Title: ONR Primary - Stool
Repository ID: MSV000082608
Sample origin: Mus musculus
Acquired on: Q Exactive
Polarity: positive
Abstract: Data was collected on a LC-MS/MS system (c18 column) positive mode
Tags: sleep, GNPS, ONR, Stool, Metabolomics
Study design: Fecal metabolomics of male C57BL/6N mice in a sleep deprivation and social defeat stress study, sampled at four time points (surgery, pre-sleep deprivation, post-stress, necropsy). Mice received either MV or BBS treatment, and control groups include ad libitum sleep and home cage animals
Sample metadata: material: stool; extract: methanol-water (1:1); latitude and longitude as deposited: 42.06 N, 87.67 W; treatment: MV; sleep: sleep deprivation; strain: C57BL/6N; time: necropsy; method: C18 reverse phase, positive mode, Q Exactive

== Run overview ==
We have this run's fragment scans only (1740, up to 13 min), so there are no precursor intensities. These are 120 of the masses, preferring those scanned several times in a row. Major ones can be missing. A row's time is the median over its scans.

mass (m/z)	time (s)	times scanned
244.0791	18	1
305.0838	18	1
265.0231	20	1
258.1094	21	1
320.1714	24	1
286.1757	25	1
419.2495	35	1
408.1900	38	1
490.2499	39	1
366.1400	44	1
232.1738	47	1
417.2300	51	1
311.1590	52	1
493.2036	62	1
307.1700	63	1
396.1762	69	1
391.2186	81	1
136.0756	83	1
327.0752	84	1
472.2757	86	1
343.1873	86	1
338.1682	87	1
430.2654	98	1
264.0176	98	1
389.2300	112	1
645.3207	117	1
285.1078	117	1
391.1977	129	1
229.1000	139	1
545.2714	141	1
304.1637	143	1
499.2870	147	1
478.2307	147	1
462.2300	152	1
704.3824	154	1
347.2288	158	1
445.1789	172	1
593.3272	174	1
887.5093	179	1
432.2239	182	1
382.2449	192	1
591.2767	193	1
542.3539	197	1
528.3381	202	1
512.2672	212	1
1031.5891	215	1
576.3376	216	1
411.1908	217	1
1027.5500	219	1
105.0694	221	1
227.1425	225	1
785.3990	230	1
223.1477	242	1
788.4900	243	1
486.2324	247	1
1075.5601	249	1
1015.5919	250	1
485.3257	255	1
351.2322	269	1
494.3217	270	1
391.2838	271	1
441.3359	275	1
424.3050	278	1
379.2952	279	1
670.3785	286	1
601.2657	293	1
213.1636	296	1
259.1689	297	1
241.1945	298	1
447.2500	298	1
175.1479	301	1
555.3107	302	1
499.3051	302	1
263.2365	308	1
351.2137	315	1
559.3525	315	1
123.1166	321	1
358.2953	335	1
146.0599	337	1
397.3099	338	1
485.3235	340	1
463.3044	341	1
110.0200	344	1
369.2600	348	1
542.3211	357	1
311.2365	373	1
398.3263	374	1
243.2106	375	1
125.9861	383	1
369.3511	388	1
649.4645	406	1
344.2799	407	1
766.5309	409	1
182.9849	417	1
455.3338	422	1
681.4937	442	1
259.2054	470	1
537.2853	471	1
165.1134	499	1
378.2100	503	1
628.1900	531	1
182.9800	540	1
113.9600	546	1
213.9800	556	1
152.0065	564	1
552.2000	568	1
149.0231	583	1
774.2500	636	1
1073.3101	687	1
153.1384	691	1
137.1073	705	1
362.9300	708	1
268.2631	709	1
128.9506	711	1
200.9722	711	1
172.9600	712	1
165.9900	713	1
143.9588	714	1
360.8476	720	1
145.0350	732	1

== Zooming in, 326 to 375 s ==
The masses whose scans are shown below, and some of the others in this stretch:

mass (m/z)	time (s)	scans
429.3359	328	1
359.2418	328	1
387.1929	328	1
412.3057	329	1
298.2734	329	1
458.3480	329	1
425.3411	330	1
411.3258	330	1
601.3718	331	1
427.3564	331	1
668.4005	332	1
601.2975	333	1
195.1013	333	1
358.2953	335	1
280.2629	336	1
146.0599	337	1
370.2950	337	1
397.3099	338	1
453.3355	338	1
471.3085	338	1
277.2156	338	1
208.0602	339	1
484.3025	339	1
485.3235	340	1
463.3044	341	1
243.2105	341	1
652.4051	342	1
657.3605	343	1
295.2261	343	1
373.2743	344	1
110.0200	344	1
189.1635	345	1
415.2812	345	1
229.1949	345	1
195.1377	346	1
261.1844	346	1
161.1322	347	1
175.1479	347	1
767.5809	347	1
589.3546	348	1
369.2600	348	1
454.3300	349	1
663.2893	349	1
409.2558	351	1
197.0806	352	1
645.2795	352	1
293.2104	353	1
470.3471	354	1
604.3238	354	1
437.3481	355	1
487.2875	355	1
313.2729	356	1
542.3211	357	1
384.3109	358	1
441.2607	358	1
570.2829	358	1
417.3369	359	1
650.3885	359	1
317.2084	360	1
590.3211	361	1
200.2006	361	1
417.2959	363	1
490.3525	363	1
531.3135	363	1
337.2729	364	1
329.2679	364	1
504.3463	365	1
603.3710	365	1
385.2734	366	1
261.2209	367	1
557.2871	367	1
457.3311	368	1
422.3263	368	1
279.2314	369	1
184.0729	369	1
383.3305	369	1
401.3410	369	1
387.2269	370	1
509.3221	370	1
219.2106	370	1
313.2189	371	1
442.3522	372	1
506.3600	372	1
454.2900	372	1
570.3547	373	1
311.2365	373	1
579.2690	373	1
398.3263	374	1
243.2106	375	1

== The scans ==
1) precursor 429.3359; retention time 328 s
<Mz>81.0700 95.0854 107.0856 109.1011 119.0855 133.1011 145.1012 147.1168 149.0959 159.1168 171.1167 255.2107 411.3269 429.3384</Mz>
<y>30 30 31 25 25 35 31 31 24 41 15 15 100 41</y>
Assigned product ions: 411.3269 C28H43O2+, 159.1168 C12H15+. Ion formula C28H45O3+; adduct and structure open.

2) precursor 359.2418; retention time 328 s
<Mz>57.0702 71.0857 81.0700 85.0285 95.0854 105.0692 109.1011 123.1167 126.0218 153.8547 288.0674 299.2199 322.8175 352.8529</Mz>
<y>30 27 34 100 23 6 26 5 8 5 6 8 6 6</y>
Fragment formulas: 85.0285 C4H5O2+, 81.0700 C6H9+. Best ion formula, uncertain: C19H35O6+.

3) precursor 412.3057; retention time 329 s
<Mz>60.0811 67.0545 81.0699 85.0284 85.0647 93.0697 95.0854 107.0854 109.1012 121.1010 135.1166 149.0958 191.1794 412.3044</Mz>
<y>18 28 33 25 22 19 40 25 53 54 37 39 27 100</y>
Level 3: CAR 16:2;O | C23H41NO5 | [M+H]+. Only the carbons, unsaturation and extra oxygens of the chain are known.

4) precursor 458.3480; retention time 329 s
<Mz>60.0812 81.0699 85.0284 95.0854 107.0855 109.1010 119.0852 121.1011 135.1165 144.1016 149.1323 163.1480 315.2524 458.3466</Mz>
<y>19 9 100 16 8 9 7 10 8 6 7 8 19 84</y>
Assigned ions: 315.2524 C18H35O4+, 85.0284 C4H5O2+. acylcarnitine; CAR 18:1;O2; C25H47NO6; [M+H]+.

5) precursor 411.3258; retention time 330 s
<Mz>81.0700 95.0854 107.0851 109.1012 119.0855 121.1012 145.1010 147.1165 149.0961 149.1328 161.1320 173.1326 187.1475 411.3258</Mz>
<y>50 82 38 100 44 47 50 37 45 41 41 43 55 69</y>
Level 3: related to the [M+H]+ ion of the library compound, CC(=CCCC(C)C1CCC2(C)C3=CCC4C(C)(C)C(=O)CCC4(C)C3CCC12C)C(=O)O, with -C2H4O (-44.0262 Da). So [M+H]+ of C28H42O2. Treat the relationship as a lead only.

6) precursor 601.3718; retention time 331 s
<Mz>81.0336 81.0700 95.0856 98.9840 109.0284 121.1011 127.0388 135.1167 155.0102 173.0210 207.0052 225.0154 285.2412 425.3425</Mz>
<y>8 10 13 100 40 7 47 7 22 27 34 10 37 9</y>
By mass alone: 127.0388 C6H7O3+, 109.0284 C6H5O2+, 95.0856 C7H11+, 81.0700 C6H9+, 81.0336 C5H5O+. Candidate ion formulas, none certain: C33H54NaO8+, score 0.13.

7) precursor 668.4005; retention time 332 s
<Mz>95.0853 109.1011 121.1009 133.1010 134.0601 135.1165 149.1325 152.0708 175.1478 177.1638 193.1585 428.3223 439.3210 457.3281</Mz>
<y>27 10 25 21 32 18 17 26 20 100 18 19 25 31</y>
Ion formula C35H58NO11+; adduct and structure open.

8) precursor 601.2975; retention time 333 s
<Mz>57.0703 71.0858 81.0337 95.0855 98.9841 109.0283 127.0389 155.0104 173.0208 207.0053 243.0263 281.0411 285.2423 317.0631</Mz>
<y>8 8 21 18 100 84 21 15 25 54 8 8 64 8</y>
Fragment formulas: 285.2423 C17H33O3+, 109.0283 C6H5O2+, 98.9841 H4O4P+. A weak lead: PI 17:0, C26H49O13P, [M+H]+.

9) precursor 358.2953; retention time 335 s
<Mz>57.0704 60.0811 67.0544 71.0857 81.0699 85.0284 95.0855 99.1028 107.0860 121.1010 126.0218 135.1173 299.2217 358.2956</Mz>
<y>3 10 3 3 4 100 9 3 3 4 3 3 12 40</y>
Peaks explained: 299.2217 C17H31O4+, 95.0855 C7H11+, 85.0284 C4H5O2+, 60.0811 C3H10N+. acylcarnitine; CAR 13:0; C20H39NO4; [M+H]+.

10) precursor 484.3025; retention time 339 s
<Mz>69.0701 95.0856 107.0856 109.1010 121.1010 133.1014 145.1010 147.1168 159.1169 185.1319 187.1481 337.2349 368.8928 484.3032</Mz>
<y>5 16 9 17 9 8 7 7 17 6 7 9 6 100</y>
By mass alone: 159.1169 C12H15+, 121.1010 C9H13+, 109.1010 C8H13+, 107.0856 C8H11+, 95.0856 C7H11+.

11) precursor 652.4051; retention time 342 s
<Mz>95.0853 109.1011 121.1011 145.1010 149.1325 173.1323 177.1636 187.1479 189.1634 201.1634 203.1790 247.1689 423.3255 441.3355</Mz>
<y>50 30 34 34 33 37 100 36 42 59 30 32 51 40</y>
Peaks explained: 441.3355 C29H45O3+, 423.3255 C29H43O2+, 201.1634 C15H21+, 189.1634 C14H21+, 177.1636 C13H21+, 95.0853 C7H11+. Ion C35H58NO10+, likely [M+NH4]+ of C35H54O10; structure open.

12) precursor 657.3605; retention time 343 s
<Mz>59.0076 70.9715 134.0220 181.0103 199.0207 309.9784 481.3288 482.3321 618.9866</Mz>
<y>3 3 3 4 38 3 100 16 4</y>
Appears at about the same time as scan 11, and together they fit one molecule, C35H54O10, as [M+NH4]+ there and [M+Na]+ here. The ion is then C35H54NaO10+.

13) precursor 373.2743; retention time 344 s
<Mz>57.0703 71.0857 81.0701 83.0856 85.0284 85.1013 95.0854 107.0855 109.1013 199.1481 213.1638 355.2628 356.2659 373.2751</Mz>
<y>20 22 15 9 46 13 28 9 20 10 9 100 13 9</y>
Assigned product ions: 355.2628 C24H35O2+, 95.0854 C7H11+, 85.0284 C4H5O2+. Ion formula C24H37O3+; adduct and structure open. Class: Steroids and steroid derivatives.

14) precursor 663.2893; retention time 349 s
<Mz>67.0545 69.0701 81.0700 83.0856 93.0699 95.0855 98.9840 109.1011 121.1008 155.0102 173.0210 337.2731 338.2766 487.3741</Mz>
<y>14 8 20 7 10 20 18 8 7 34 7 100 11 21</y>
By mass alone: 109.1011 C8H13+, 95.0855 C7H11+, 93.0699 C7H9+, 81.0700 C6H9+, 67.0545 C5H7+.

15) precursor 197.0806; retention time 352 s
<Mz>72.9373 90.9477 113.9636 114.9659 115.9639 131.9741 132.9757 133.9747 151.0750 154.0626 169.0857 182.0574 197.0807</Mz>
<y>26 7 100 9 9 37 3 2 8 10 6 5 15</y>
Assigned product ions: 169.0857 C9H13O3+, 151.0750 C9H11O2+. Ion C10H13O4+, likely [M+H]+ of C10H12O4; structure open. Much of the strong signal is not assigned to this ion.

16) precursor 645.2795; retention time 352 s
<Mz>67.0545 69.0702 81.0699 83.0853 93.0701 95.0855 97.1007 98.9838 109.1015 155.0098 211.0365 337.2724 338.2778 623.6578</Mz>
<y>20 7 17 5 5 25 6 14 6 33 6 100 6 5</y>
By mass alone: 97.1007 C7H13+, 95.0855 C7H11+, 81.0699 C6H9+, 69.0702 C5H9+, 67.0545 C5H7+.

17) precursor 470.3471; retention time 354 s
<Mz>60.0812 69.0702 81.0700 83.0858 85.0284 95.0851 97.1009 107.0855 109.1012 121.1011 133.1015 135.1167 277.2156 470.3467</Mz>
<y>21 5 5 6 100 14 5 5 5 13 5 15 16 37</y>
Fragments are those of a acylcarnitine. Mass fits CAR 19:2;O2, C26H47NO6, as [M+H]+.

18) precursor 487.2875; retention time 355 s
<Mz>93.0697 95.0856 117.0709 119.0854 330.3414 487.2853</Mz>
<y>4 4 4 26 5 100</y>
By mass alone: 119.0854 C9H11+, 95.0856 C7H11+, 93.0697 C7H9+.

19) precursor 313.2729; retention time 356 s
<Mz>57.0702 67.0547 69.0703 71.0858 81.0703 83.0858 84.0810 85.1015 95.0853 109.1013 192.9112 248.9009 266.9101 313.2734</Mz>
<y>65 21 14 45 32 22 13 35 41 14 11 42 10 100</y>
By mass alone: 95.0853 C7H11+, 85.1015 C6H13+, 81.0703 C6H9+, 71.0858 C5H11+, 57.0702 C4H9+.

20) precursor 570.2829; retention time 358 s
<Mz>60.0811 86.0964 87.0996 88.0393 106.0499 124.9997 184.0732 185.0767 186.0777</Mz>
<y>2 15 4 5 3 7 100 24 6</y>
Fragments: 184.0732 C5H15NO4P+, 124.9997 C2H6O4P+, 88.0393 C3H6NO2+, 86.0964 C5H12N+. Probably LPS 22:6, C28H44NO9P, as [M+H]+.

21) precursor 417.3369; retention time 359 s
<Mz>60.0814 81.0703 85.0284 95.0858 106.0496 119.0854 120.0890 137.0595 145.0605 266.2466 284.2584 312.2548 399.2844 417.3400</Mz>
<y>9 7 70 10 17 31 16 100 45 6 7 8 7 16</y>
Best ion formula, uncertain: C27H45O3+. The call may need more than this one scan.

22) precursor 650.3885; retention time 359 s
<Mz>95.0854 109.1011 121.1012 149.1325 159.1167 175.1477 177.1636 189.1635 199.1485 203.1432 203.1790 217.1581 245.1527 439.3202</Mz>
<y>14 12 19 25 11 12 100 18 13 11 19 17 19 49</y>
Assigned product ions: 439.3202 C29H43O3+, 177.1636 C13H21+, 149.1325 C11H17+, 121.1012 C9H13+. Ion C35H56NO10+, likely [M+NH4]+ of C35H52O10; structure open.

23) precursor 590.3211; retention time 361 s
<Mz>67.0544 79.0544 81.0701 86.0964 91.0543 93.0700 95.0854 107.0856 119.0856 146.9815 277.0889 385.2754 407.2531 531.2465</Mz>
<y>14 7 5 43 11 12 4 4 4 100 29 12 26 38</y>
Mass differences fit C3H9N to 531.2465. Fragment formulas: 531.2465 C27H41NaO7P+, 146.9815 C2H5NaO4P+, 86.0964 C5H12N+. A weak lead: LPC 22:6, C30H50NO7P, [M+Na]+.

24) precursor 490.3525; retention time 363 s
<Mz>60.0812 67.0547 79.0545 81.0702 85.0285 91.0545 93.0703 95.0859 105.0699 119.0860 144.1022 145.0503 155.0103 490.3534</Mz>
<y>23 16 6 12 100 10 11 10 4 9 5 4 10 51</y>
Fragment formulas: 85.0285 C4H5O2+, 67.0547 C5H7+, 60.0812 C3H10N+. A weak lead: CAR 22:5;O, C29H47NO5, [M+H]+.

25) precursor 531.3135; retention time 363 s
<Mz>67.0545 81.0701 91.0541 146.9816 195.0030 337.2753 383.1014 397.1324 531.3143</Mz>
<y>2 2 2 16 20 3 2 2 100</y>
By mass alone: 91.0541 C7H7+, 81.0701 C6H9+, 67.0545 C5H7+.

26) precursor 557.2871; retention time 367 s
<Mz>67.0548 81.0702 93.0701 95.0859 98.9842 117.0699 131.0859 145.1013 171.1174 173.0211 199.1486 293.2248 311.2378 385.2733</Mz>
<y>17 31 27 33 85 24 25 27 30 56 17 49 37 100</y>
Peaks explained: 385.2733 C25H37O3+, 98.9842 H4O4P+. A weak lead: LPG 22:6, C28H45O9P, [M+H]+.

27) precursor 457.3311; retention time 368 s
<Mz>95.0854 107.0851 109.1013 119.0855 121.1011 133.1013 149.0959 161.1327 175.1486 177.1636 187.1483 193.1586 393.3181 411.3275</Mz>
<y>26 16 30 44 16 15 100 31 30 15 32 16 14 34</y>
Peaks explained: 149.0959 C10H13O+, 119.0855 C9H11+. Ion C29H45O4+, likely [M+H]+ of C29H44O4; structure open.
Chance of each structure for C29H44O4 [M+H]+: 11% 30-Norhederagenin, C=C1CCC2(C(=O)O)CCC3(C)C(=CCC4C5(C)CCC(O)C(C)(CO)C5CCC43C)C2C1; 4% CC(C)=CCCC1=C2C(CC3(C)C2CC(O)C2C4(C)CCC(O)C(C)C4CCC23C)OC1=O; 85% something else

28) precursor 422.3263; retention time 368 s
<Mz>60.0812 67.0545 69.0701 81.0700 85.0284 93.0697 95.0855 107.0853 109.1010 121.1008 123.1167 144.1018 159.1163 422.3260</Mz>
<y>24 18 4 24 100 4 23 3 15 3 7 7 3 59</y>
Assigned product ions: 109.1010 C8H13+, 95.0855 C7H11+, 85.0284 C4H5O2+, 81.0700 C6H9+, 67.0545 C5H7+, 60.0812 C3H10N+. Level 3: CAR 18:3 | C25H43NO4 | [M+H]+.

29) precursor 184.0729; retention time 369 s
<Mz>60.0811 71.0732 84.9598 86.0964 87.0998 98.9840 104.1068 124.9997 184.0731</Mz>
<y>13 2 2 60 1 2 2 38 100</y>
Assigned ions: 124.9997 C2H6O4P+, 86.0964 C5H12N+, 60.0811 C3H10N+. Ion formula C5H15NO4P+; adduct and structure open. May be an in-source fragment.

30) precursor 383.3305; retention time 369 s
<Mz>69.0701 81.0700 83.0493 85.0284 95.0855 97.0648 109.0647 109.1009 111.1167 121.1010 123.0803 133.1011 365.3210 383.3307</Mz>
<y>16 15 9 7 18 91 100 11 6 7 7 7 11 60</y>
Assigned product ions: 109.0647 C7H9O+, 97.0648 C6H9O+. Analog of Brassicasterol (CC(C)C(C)C=CC(C)C1CCC2C3CC=C4CC(O)CCC4(C)C3CCC12C); mass difference -16.0313, -CH4. That gives C27H42O ([M+H]+). The formula is firmer than the structure.

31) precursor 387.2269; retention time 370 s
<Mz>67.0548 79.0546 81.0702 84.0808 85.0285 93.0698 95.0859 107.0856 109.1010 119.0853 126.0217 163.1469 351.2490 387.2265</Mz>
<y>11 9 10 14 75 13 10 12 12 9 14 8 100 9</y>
By mass alone: 109.1010 C8H13+, 107.0856 C8H11+, 93.0698 C7H9+, 85.0285 C4H5O2+, 84.0808 C5H10N+.

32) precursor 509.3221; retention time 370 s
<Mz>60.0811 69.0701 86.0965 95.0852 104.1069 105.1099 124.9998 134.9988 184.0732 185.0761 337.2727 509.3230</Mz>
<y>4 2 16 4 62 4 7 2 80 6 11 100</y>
By mass alone: 104.1069 C5H14NO+, 86.0965 C5H12N+, 60.0811 C3H10N+. Often a marker: 104.1069 (choline); isomers are possible. Candidate ion formulas, none certain: C27H45N2O7+, score 0.34.

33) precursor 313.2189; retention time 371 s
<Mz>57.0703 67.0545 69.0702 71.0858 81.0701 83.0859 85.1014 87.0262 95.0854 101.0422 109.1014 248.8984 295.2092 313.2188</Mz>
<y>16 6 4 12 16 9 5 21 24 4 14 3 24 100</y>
Mass differences fit H2O to 295.2092. Fragment formulas: 295.2092 C18H31OS+, 109.1014 C8H13+, 95.0854 C7H11+, 87.0262 C4H7S+, 81.0701 C6H9+, 57.0703 C4H9+. Best ion formula, uncertain: C18H33O2S+.

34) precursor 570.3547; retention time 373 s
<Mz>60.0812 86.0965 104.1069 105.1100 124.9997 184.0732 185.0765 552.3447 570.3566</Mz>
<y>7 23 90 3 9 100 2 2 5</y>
lysophosphatidylcholine; LPC 22:5; C30H52NO7P; [M+H]+.

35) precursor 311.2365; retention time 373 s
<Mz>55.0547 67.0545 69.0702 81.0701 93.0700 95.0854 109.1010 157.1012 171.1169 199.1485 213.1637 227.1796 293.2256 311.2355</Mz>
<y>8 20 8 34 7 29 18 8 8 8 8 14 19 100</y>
Assigned ions: 95.0854 C7H11+, 81.0701 C6H9+. Ion formula C22H31O+; adduct and structure open.

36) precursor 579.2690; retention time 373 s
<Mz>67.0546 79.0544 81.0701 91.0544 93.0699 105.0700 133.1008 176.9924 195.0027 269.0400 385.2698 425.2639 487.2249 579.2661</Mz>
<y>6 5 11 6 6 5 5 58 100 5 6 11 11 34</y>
Assigned product ions: 195.0027 C3H9NaO6P+, 176.9924 C3H7NaO5P+. Probably LPG 22:6, C28H45O9P, as [M+Na]+.

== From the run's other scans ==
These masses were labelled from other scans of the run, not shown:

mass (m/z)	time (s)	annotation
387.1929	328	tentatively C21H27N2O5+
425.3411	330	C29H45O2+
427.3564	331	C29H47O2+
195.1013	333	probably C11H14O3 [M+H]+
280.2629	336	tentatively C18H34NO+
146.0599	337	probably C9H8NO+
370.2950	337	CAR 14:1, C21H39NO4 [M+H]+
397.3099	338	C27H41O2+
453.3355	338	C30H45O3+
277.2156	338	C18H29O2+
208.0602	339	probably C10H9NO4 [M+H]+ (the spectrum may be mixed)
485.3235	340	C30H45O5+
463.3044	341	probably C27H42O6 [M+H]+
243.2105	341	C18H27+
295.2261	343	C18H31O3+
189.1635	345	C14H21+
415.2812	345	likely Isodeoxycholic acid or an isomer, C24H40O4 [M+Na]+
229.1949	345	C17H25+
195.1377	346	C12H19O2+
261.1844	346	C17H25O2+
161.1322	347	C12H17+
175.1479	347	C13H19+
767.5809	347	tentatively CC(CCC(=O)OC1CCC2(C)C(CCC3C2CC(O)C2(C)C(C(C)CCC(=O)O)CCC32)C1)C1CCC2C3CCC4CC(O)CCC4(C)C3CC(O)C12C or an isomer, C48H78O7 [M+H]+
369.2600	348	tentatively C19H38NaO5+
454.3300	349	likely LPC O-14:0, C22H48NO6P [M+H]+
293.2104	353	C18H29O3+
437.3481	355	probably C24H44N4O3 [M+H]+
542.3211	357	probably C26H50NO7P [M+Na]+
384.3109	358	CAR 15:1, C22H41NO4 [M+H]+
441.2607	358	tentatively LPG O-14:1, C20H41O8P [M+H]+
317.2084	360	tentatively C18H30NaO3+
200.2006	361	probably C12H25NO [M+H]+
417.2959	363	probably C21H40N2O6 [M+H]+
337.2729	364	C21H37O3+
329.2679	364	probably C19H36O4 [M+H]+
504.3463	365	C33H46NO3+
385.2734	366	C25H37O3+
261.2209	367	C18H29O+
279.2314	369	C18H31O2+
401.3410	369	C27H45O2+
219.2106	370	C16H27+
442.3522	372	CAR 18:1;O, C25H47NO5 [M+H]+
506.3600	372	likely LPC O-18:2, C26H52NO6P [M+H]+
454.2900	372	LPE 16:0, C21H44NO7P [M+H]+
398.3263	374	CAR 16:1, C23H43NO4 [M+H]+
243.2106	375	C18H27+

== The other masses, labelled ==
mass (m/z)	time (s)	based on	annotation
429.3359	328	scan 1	C28H45O3+
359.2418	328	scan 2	tentatively C19H35O6+
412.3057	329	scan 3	CAR 16:2;O, C23H41NO5 [M+H]+
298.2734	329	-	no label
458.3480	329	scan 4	CAR 18:1;O2, C25H47NO6 [M+H]+
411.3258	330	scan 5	probably C28H42O2 [M+H]+
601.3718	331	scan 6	no label
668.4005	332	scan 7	C35H58NO11+
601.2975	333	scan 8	tentatively PI 17:0, C26H49O13P [M+H]+
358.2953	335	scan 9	CAR 13:0, C20H39NO4 [M+H]+
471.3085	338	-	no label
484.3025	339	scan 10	no label
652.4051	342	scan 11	probably C35H54O10 [M+NH4]+
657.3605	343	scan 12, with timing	probably [M+Na]+ of the molecule that gives 652.4051 (C35H54O10)
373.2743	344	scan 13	C24H37O3+
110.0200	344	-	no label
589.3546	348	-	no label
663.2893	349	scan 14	no label
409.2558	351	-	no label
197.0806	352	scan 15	probably C10H12O4 [M+H]+ (the spectrum may be mixed)
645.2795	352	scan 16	no label
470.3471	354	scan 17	CAR 19:2;O2, C26H47NO6 [M+H]+
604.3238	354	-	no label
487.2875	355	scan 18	no label
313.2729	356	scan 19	no label
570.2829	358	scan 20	likely LPS 22:6, C28H44NO9P [M+H]+
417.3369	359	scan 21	tentatively C27H45O3+
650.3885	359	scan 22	probably C35H52O10 [M+NH4]+
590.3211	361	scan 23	tentatively LPC 22:6, C30H50NO7P [M+Na]+
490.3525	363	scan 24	tentatively CAR 22:5;O, C29H47NO5 [M+H]+
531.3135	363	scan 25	no label
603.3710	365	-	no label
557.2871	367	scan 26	tentatively LPG 22:6, C28H45O9P [M+H]+
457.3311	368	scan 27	probably C29H44O4 [M+H]+
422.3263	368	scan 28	CAR 18:3, C25H43NO4 [M+H]+
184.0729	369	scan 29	C5H15NO4P+
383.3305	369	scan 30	probably C27H42O [M+H]+
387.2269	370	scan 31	no label
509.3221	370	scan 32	no label
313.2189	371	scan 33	tentatively C18H33O2S+
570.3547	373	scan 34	LPC 22:5, C30H52NO7P [M+H]+
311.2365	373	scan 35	C22H31O+
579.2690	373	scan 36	likely LPG 22:6, C28H45O9P [M+Na]+

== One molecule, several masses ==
- At 342 s, 2 masses probably come from one molecule, C35H54O10: 652.4051 [M+NH4]+ and 657.3605 [M+Na]+.